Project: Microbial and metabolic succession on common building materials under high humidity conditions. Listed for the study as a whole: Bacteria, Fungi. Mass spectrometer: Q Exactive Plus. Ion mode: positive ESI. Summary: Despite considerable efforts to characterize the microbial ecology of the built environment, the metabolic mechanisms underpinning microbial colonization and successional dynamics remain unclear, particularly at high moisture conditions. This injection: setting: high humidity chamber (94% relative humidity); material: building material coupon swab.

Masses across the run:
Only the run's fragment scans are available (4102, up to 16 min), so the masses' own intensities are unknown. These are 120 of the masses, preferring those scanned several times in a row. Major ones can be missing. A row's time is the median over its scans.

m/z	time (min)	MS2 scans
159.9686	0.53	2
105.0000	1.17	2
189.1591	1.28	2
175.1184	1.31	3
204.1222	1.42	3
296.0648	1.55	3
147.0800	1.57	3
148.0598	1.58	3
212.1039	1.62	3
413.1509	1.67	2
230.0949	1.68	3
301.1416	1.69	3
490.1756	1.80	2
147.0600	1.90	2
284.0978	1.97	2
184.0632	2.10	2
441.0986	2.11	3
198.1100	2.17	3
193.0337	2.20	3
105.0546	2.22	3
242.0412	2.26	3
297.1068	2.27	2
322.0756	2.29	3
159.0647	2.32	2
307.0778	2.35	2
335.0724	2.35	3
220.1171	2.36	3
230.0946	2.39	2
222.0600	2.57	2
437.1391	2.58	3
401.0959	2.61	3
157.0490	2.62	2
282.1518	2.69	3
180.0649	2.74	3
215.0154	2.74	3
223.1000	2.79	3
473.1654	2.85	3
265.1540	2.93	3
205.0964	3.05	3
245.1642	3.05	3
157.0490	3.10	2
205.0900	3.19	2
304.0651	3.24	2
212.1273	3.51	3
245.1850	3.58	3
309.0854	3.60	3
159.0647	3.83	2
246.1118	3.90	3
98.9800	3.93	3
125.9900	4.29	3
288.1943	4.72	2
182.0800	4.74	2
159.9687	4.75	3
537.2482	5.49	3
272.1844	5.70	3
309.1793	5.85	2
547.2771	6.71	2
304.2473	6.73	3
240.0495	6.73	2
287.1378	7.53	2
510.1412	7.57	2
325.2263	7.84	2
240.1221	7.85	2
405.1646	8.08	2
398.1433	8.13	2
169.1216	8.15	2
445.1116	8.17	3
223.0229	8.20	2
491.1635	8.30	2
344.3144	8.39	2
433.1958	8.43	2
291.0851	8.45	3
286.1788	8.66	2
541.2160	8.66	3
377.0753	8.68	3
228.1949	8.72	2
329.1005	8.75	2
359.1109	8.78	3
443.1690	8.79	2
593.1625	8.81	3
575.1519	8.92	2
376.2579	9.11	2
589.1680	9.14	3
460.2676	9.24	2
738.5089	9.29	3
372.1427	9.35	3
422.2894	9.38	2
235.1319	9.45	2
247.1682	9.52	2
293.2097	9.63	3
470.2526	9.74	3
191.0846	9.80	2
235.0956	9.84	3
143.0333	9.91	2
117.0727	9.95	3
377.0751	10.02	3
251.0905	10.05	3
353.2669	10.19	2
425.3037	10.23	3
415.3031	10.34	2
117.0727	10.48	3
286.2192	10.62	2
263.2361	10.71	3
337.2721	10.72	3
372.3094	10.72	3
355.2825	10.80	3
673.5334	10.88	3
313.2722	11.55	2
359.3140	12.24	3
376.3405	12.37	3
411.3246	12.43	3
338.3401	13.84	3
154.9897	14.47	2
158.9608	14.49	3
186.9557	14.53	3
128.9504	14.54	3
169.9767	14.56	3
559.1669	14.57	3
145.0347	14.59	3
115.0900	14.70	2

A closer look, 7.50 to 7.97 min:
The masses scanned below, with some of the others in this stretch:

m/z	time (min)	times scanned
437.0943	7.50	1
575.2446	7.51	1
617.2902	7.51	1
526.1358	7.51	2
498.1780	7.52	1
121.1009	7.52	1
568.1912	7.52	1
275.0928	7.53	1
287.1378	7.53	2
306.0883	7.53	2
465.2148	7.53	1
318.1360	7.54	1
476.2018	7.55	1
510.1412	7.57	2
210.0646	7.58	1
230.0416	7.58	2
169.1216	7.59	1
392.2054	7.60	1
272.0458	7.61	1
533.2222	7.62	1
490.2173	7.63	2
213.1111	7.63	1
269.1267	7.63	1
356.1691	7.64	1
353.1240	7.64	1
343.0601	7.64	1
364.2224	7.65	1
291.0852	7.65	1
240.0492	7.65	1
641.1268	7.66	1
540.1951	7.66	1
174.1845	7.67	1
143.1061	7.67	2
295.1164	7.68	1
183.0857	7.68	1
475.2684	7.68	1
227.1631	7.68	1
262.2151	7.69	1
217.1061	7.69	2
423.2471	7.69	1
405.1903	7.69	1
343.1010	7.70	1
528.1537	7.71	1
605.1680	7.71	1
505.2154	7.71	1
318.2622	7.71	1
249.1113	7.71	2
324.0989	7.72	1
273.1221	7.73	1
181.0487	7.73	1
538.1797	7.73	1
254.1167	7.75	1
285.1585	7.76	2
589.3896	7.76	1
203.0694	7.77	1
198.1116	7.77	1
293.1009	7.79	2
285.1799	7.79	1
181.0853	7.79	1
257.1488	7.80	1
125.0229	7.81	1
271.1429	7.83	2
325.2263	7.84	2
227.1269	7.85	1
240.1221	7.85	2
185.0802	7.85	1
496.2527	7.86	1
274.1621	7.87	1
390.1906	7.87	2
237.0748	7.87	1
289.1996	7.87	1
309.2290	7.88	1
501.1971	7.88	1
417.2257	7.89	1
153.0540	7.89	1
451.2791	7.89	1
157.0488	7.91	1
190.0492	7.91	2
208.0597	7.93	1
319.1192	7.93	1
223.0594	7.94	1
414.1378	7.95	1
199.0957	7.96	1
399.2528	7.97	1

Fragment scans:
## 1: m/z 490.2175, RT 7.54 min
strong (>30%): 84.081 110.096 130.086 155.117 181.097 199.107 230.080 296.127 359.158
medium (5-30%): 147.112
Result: Low-mass fragments fit 147.112 C6H15N2O2+, 130.086 C6H12NO2+, 110.096 C7H12N+, 84.081 C5H10N+. Possible markers: 84.081 (lysine or pipecolate immonium). No formula scored well. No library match.

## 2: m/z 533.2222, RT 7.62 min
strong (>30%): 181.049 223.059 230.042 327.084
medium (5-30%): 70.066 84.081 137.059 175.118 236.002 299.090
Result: Low-mass fragments fit 84.081 C5H10N+, 70.066 C4H8N+. Possible markers: 84.081 (lysine or pipecolate immonium), 70.066 (proline immonium). No formula scored well. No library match.

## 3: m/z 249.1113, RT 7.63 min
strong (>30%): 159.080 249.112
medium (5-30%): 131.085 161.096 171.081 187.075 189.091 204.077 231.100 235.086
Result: Composition C14H17O4+; not identified further.
Assigned peaks: 249.112 C14H17O4+ precursor; 231.100 C14H15O3+; 204.077 C12H12O3+•; 189.091 C12H13O2+; 187.075 C12H11O2+; 171.081 C12H11O+; 161.096 C11H13O+; 159.080 C11H11O+; 131.085 C10H11+

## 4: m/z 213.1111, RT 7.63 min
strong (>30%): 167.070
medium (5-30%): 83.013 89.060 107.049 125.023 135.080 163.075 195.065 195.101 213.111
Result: Likely formula C11H16O4 ([M+H]+, ion C11H17O4+). Likely class: Phenols.
Candidates for C11H16O4 [M+H]+, with the chance of each: 4-(3-hydroxypropyl)-2,6-dimethoxyphenol, COc1cc(CCCO)cc(OC)c1O: 0.38; not listed: 0.62
Assigned peaks: 213.111 C11H17O4+ precursor; 195.101 C11H15O3+; 167.070 C9H11O3+; 163.075 C10H11O2+; 135.080 C9H11O+; 125.023 C6H5O3+; 107.049 C7H7O+; 89.060 C4H9O2+; 83.013 C4H3O2+

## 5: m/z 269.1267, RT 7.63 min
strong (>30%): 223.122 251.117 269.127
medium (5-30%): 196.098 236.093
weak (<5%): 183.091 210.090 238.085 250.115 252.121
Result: Likely formula C16H16N2O2 ([M+H]+, ion C16H17N2O2+).
Candidates for C16H16N2O2 [M+H]+, with the chance of each: Rugulovasine B, CNC1Cc2c[nH]c3cccc(c23)C12C=C(C)C(=O)O2: 0.48; CC1=CC2(O)c3cccc4[nH]cc(c34)CC2N(C)C1=O: 0.17; not listed: 0.35
Assigned peaks: 269.127 C16H17N2O2+ precursor; 251.117 C16H15N2O+; 238.085 C15H12NO2+; 236.093 C15H12N2O+•; 223.122 C15H15N2+; 210.090 C14H12NO+; 196.098 C13H12N2+•; 183.091 C12H11N2+

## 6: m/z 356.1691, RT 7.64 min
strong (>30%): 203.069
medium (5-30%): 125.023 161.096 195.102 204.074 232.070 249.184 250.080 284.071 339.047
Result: Ion formula probably C17H26NO7+. Another ion of the same compound would help confirm this. Much of the strong signal is not assigned to this ion.

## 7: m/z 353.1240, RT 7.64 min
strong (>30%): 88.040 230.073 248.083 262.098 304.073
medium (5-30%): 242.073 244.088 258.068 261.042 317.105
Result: Ion formula probably C17H22ClN2O4+.
Assigned peaks: 317.105 C17H18ClN2O2+; 304.073 C16H15ClNO3+; 262.098 C15H17ClNO+; 258.068 C15H13ClNO+; 248.083 C14H15ClNO+; 244.088 C15H15ClN+; 242.073 C15H13ClN+; 230.073 C14H13ClN+; 88.040 C3H6NO2+

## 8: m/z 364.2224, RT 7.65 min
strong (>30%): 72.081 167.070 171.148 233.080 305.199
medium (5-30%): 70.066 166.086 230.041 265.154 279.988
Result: Likely formula C19H29N3O4 ([M+H]+, ion C19H30N3O4+).
Candidates for C19H29N3O4 [M+H]+, with the chance of each: Val-Val-Phe, CC(C)C(N)C(=O)NC(C(=O)NC(Cc1ccccc1)C(=O)O)C(C)C: 0.44; CCCC(N)C(=O)NC(C(=O)NC(Cc1ccccc1)C(=O)O)C(C)C (in silico): 0.04; not listed: 0.52
Assigned peaks: 305.199 C18H27NO3+•; 265.154 C14H21N2O3+; 233.080 C13H13O4+; 171.148 C9H19N2O+; 167.070 C9H11O3+; 166.086 C9H12NO2+; 72.081 C4H10N+; 70.066 C4H8N+

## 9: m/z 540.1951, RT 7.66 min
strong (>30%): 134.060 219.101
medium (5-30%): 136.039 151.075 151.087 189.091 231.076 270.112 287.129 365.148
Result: Low-mass fragments fit 151.087 C8H11N2O+. Candidate ion formulas, none certain: C27H30N3O9+, score 0.16. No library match.

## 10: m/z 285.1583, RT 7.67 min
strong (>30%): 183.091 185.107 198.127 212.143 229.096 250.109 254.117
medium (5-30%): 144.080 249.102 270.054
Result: Likely formula C17H20N2O2 ([M+H]+, ion C17H21N2O2+).
Candidates for C17H20N2O2 [M+H]+, with the chance of each: Penipaline A, CC(C)=CCc1cccc2c3c([nH]c12)CNC(C(=O)O)C3: 0.36; CC(C)=CC1c2cccc3[nH]cc(c23)CC(C(=O)O)N1C (in silico): 0.04; not listed: 0.60
Assigned peaks: 254.117 C16H16NO2+; 229.096 C13H13N2O2+; 212.143 C15H18N+; 198.127 C14H16N+; 185.107 C12H13N2+; 183.091 C12H11N2+; 144.080 C10H10N+

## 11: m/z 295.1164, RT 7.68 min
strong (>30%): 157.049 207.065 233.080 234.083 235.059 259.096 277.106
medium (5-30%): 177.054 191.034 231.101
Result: [M+H]+ of C15H18O6. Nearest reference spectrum 3-(2,4-dihydroxypentyl)-8-hydroxy-6-methoxyisochromen-1-one, COc1cc(O)c2c(=O)oc(CC(O)CC(C)O)cc2c1; the fit is partial, so an isomer is as likely. Class: Isocoumarins and derivatives.
Assigned peaks: 277.106 C15H17O5+; 259.096 C15H15O4+; 235.059 C12H11O5+; 233.080 C13H13O4+; 231.101 C14H15O3+; 207.065 C11H11O4+; 191.034 C10H7O4+; 177.054 C10H9O3+

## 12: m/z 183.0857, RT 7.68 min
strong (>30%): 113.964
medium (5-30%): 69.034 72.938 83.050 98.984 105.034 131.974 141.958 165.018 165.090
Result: Composition C6H15O6+; not identified further. Much of the strong signal is not assigned to this ion.

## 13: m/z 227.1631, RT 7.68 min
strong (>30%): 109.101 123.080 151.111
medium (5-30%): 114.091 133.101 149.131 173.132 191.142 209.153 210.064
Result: Composition C13H23O3+; not identified further.
Assigned peaks: 209.153 C13H21O2+; 191.142 C13H19O+; 173.132 C13H17+; 151.111 C10H15O+; 149.131 C11H17+; 133.101 C10H13+; 123.080 C8H11O+; 109.101 C8H13+

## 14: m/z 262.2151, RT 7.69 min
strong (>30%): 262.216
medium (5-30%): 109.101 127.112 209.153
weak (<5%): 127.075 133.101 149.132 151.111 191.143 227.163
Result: Composition C17H28NO+; not identified further.
Assigned peaks: 262.216 C17H28NO+ precursor; 191.143 C13H19O+; 151.111 C10H15O+; 149.132 C11H17+; 133.101 C10H13+; 127.112 C8H15O+; 109.101 C8H13+

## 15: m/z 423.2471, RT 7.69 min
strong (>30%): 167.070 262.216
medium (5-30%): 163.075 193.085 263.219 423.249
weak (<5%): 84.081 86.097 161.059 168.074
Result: Candidate ion formulas, none certain: C22H35N2O6+, score 0.50. Under C22H35N2O6+: assigned product ions: 262.216 C17H28NO+, 193.085 C11H13O3+, 167.070 C9H11O3+, 163.075 C10H11O2+, 161.059 C10H9O2+. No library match.

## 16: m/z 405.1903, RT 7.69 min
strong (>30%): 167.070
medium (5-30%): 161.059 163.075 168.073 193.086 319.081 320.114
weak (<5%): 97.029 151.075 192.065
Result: Composition C22H29O7+; not identified further.
Candidates, with the chance of each: COc1cc(CCC(=O)CC(O)CCc2cc(OC)c(O)c(OC)c2)ccc1O as [M+H]+: 0.09; 5,5'-Dimethoxysecoisolariciresinol, COc1cc(CC(CO)C(CO)Cc2cc(OC)c(O)c(OC)c2)cc(OC)c1O as [M+H-H2O]+: 0.04; COc1cc(CC(O)C(O)CC(O)CCc2cc(OC)c(O)c(OC)c2)ccc1O as [M+H-H2O]+: 0.04; not listed: 0.83
Assigned peaks: 319.081 C16H15O7+; 193.086 C11H13O3+; 167.070 C9H11O3+; 163.075 C10H11O2+; 161.059 C10H9O2+; 151.075 C9H11O2+

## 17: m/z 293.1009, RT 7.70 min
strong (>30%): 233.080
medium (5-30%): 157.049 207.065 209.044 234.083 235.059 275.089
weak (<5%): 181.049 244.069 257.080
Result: Likely formula C15H16O6 ([M+H]+, ion C15H17O6+).
Assigned peaks: 257.080 C15H13O4+; 235.059 C12H11O5+; 233.080 C13H13O4+; 209.044 C10H9O5+; 207.065 C11H11O4+; 181.049 C9H9O4+; 157.049 C7H9O4+

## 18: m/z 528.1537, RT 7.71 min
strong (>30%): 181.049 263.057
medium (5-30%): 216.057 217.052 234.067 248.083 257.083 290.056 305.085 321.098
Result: Candidate ion formulas, none certain: C27H25F3N3O3S+, score 0.42. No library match.

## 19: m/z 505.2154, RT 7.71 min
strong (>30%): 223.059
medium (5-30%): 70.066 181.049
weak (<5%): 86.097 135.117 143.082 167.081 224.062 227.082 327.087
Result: Low-mass fragments fit 70.066 C4H8N+. Candidate ion formulas, none certain: C25H33N2O9+, score 0.18. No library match.

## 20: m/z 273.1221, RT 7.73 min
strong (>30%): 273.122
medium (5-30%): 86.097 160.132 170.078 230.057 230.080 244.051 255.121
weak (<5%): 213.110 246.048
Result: Composition C15H17N2O3+; not identified further. This scan alone may not settle the call.

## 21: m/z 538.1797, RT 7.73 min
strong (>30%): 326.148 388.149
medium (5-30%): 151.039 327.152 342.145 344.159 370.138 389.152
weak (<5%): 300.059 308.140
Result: Candidate ion formulas, none certain: C27H28N3O9+, score 0.14. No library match.

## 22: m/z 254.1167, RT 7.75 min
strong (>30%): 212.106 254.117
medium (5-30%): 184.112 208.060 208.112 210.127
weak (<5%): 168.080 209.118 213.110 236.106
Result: Composition C16H16NO2+; not identified further.
Assigned peaks: 254.117 C16H16NO2+ precursor; 236.106 C16H14NO+; 212.106 C14H14NO+; 210.127 C15H16N+; 208.112 C15H14N+; 184.112 C13H14N+; 168.080 C12H10N+

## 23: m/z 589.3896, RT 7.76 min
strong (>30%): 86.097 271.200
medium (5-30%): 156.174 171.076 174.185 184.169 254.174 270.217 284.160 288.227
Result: Likely formula C27H52N6O8 ([M+H]+, ion C27H53N6O8+).
Assigned peaks: 288.227 C14H30N3O3+; 284.160 C13H22N3O4+; 271.200 C14H27N2O3+; 270.217 C14H28N3O2+; 254.174 C14H24NO3+; 184.169 C11H22NO+; 174.185 C10H24NO+; 171.076 C7H11N2O3+; 156.174 C10H22N+; 86.097 C5H12N+

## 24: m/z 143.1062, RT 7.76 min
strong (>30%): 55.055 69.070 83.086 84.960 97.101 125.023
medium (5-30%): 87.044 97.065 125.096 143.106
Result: Likely formula C8H14O2 ([M+H]+, ion C8H15O2+).
Candidates for C8H14O2 [M+H]+, with the chance of each: CCCC1CCCC(=O)O1: 0.06; 6-ethyl-3-methyloxan-2-one, CCC1CCC(C)C(=O)O1: 0.04; 3,3-dimethyl-4-propyloxetan-2-one, CCCC1OC(=O)C1(C)C: 0.03; not listed: 0.87
Assigned peaks: 143.106 C8H15O2+ precursor; 125.096 C8H13O+; 97.101 C7H13+; 97.065 C6H9O+; 87.044 C4H7O2+; 83.086 C6H11+; 69.070 C5H9+; 55.055 C4H7+

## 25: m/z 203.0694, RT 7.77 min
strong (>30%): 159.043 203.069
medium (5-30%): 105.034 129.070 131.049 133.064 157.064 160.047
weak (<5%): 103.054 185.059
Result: Composition C12H11O3+; not identified further.
Assigned peaks: 203.069 C12H11O3+ precursor; 159.043 C10H7O2+; 157.064 C11H9O+; 133.064 C9H9O+; 131.049 C9H7O+; 129.070 C10H9+; 105.034 C7H5O+

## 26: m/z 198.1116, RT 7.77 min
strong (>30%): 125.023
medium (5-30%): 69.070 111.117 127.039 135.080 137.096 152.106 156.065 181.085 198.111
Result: Composition C10H16NO3+; not identified further. Likely class: Pyrans. Possibly formed in the source.
Assigned peaks: 198.111 C10H16NO3+ precursor; 181.085 C10H13O3+; 156.065 C7H10NO3+; 152.106 C9H14NO+; 137.096 C9H13O+; 135.080 C9H11O+; 127.039 C6H7O3+; 125.023 C6H5O3+; 111.117 C8H15+; 69.070 C5H9+

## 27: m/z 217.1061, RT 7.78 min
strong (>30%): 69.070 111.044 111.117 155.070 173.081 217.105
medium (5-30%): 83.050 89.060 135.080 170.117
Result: Likely formula C10H16O5 ([M+H]+, ion C10H17O5+).
Assigned peaks: 217.105 C10H17O5+ precursor; 173.081 C8H13O4+; 155.070 C8H11O3+; 135.080 C9H11O+; 111.117 C8H15+; 111.044 C6H7O2+; 89.060 C4H9O2+; 83.050 C5H7O+; 69.070 C5H9+

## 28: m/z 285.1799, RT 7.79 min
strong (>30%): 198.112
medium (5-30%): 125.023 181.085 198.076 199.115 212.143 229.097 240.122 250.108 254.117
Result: Likely formula C14H24N2O4 ([M+H]+, ion C14H25N2O4+).
Assigned peaks: 240.122 C12H18NO4+; 198.112 C10H16NO3+; 198.076 C9H12NO4+; 181.085 C10H13O3+; 125.023 C6H5O3+

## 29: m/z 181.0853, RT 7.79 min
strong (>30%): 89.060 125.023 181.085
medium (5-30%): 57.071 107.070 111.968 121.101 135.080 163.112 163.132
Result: Composition C10H13O3+; not identified further. Possibly formed in the source.
Assigned peaks: 181.085 C10H13O3+ precursor; 135.080 C9H11O+; 125.023 C6H5O3+; 89.060 C4H9O2+; 57.071 C4H9+

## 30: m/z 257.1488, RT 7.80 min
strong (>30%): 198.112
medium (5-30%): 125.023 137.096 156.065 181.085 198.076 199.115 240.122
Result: [M+NH4]+ of C12H17NO4. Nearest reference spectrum N-[1-(4-methoxy-6-oxopyran-2-yl)-2-methylpropyl]acetamide, COc1cc(C(NC(C)=O)C(C)C)oc(=O)c1; the fit is partial, so an isomer is as likely. Class: Organoheterocyclic compounds > Pyrans.
Assigned peaks: 240.122 C12H18NO4+; 198.112 C10H16NO3+; 198.076 C9H12NO4+; 181.085 C10H13O3+; 156.065 C7H10NO3+; 137.096 C9H13O+; 125.023 C6H5O3+

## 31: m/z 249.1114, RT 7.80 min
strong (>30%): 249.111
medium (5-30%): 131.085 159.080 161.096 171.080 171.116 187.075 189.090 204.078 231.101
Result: Composition C14H17O4+; not identified further.
Assigned peaks: 249.111 C14H17O4+ precursor; 231.101 C14H15O3+; 204.078 C12H12O3+•; 189.090 C12H13O2+; 187.075 C12H11O2+; 171.116 C13H15+; 171.080 C12H11O+; 161.096 C11H13O+; 159.080 C11H11O+; 131.085 C10H11+

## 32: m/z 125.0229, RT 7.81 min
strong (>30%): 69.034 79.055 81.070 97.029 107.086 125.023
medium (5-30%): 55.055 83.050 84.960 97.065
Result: Composition C6H5O3+; not identified further. Possibly formed in the source.

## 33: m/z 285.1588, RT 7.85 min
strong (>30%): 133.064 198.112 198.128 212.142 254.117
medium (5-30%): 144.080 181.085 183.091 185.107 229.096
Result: Likely formula C17H20N2O2 ([M+H]+, ion C17H21N2O2+).
Candidates for C17H20N2O2 [M+H]+, with the chance of each: Penipaline A, CC(C)=CCc1cccc2c3c([nH]c12)CNC(C(=O)O)C3: 0.36; CC(C)=CC1c2cccc3[nH]cc(c23)CC(C(=O)O)N1C (in silico): 0.04; not listed: 0.60
Assigned peaks: 254.117 C16H16NO2+; 229.096 C13H13N2O2+; 212.142 C15H18N+; 198.128 C14H16N+; 185.107 C12H13N2+; 183.091 C12H11N2+; 144.080 C10H10N+; 133.064 C9H9O+

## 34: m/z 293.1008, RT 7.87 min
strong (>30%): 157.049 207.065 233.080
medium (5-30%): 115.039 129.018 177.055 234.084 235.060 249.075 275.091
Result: Likely formula C15H16O6 ([M+H]+, ion C15H17O6+).
Assigned peaks: 275.091 C15H15O5+; 249.075 C13H13O5+; 235.060 C12H11O5+; 233.080 C13H13O4+; 207.065 C11H11O4+; 177.055 C10H9O3+; 157.049 C7H9O4+; 129.018 C5H5O4+; 115.039 C5H7O3+

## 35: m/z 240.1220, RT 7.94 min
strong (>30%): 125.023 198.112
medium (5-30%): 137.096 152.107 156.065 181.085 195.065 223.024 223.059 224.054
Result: Comes out with scan 30, and together they fit one molecule, C12H17NO4, as [M+NH4]+ there and [M+H]+ here. C12H17NO4, [M+H]+: N-[1-(4-methoxy-6-oxopyran-2-yl)-2-methylpropyl]acetamide or an isomer (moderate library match). COc1cc(C(NC(C)=O)C(C)C)oc(=O)c1. Compound class: Organoheterocyclic compounds / Pyrans.
Assigned peaks: 198.112 C10H16NO3+; 181.085 C10H13O3+; 156.065 C7H10NO3+; 152.107 C9H14NO+; 137.096 C9H13O+; 125.023 C6H5O3+

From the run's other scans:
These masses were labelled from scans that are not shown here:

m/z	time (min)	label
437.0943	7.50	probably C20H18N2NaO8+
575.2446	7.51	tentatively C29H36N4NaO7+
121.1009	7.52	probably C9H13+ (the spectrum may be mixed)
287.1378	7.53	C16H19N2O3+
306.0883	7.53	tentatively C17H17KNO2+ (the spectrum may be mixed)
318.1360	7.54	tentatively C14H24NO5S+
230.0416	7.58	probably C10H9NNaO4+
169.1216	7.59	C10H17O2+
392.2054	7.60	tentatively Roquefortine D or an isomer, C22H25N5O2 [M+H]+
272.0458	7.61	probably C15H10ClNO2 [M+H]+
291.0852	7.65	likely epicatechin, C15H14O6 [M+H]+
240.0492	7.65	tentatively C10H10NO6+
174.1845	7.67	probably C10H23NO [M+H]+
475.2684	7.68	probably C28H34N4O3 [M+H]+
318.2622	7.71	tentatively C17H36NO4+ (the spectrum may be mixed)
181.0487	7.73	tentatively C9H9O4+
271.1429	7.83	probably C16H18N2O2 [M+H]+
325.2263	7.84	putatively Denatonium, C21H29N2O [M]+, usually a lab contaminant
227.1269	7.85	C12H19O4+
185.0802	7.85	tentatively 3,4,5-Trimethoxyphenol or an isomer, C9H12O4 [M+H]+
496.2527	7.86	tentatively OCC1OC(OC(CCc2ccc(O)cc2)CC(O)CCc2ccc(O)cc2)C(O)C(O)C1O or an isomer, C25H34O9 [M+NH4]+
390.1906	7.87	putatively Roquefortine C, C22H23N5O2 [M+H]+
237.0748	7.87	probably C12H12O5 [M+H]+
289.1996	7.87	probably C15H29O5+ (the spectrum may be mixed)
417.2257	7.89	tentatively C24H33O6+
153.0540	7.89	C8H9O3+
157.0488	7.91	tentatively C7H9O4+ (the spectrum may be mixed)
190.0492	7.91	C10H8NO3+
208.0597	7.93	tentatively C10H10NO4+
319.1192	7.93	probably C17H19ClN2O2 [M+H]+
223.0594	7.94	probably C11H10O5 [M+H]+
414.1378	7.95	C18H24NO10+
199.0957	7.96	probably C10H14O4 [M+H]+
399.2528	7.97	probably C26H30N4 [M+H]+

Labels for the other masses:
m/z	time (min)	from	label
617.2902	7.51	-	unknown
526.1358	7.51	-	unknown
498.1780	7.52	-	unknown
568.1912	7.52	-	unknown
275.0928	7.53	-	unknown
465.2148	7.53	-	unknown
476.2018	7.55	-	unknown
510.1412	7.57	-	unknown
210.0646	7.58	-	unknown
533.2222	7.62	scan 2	unknown
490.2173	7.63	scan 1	unknown
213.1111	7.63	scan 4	probably C11H16O4 [M+H]+
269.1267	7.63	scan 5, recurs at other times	probably C16H16N2O2 [M+H]+ (perhaps background, or a peak's tail)
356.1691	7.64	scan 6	tentatively C17H26NO7+ (the spectrum may be mixed)
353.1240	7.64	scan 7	tentatively C17H22ClN2O4+
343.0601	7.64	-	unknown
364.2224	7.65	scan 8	probably C19H29N3O4 [M+H]+
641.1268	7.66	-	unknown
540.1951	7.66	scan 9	unknown
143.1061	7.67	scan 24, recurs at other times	probably C8H14O2 [M+H]+ (perhaps background, or a peak's tail)
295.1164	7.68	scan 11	tentatively 3-(2,4-dihydroxypentyl)-8-hydroxy-6-methoxyisochromen-1-one or an isomer, C15H18O6 [M+H]+
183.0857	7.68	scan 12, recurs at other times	probably C6H15O6+ (the spectrum may be mixed) (perhaps background, or a peak's tail)
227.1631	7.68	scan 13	C13H23O3+
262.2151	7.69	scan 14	C17H28NO+
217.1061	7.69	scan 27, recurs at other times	probably C10H16O5 [M+H]+ (perhaps background, or a peak's tail)
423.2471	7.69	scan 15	unknown
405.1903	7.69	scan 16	C22H29O7+
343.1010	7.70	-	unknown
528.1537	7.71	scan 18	unknown
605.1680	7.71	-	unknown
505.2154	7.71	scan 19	unknown
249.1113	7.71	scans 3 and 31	C14H17O4+
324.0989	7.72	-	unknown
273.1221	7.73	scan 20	probably C15H17N2O3+
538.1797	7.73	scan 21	unknown
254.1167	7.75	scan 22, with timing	probably [M+H-NH3]+ of the molecule that gives 271.1429 (C16H18N2O2)
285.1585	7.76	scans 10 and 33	probably C17H20N2O2 [M+H]+
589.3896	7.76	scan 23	probably C27H52N6O8 [M+H]+
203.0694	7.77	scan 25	C12H11O3+
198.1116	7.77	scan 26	C10H16NO3+
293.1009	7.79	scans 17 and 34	probably C15H16O6 [M+H]+
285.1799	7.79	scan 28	probably C14H24N2O4 [M+H]+
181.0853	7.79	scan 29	C10H13O3+
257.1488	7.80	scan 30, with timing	probably [M+NH4]+ of the molecule that gives 240.1221 (C12H17NO4)
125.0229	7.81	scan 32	probably C6H5O3+
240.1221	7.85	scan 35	tentatively N-[1-(4-methoxy-6-oxopyran-2-yl)-2-methylpropyl]acetamide or an isomer, C12H17NO4 [M+H]+
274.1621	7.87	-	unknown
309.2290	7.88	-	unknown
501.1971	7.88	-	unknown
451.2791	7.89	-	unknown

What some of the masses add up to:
- At 7.83 min, 2 masses probably come from one molecule, C16H18N2O2: 271.1429 [M+H]+ and 254.1167 [M+H-NH3]+.
- At 7.85 min, 2 masses probably come from one molecule, tentatively N-[1-(4-methoxy-6-oxopyran-2-yl)-2-methylpropyl]acetamide or an isomer (C12H17NO4): 240.1221 [M+H]+ and 257.1488 [M+NH4]+.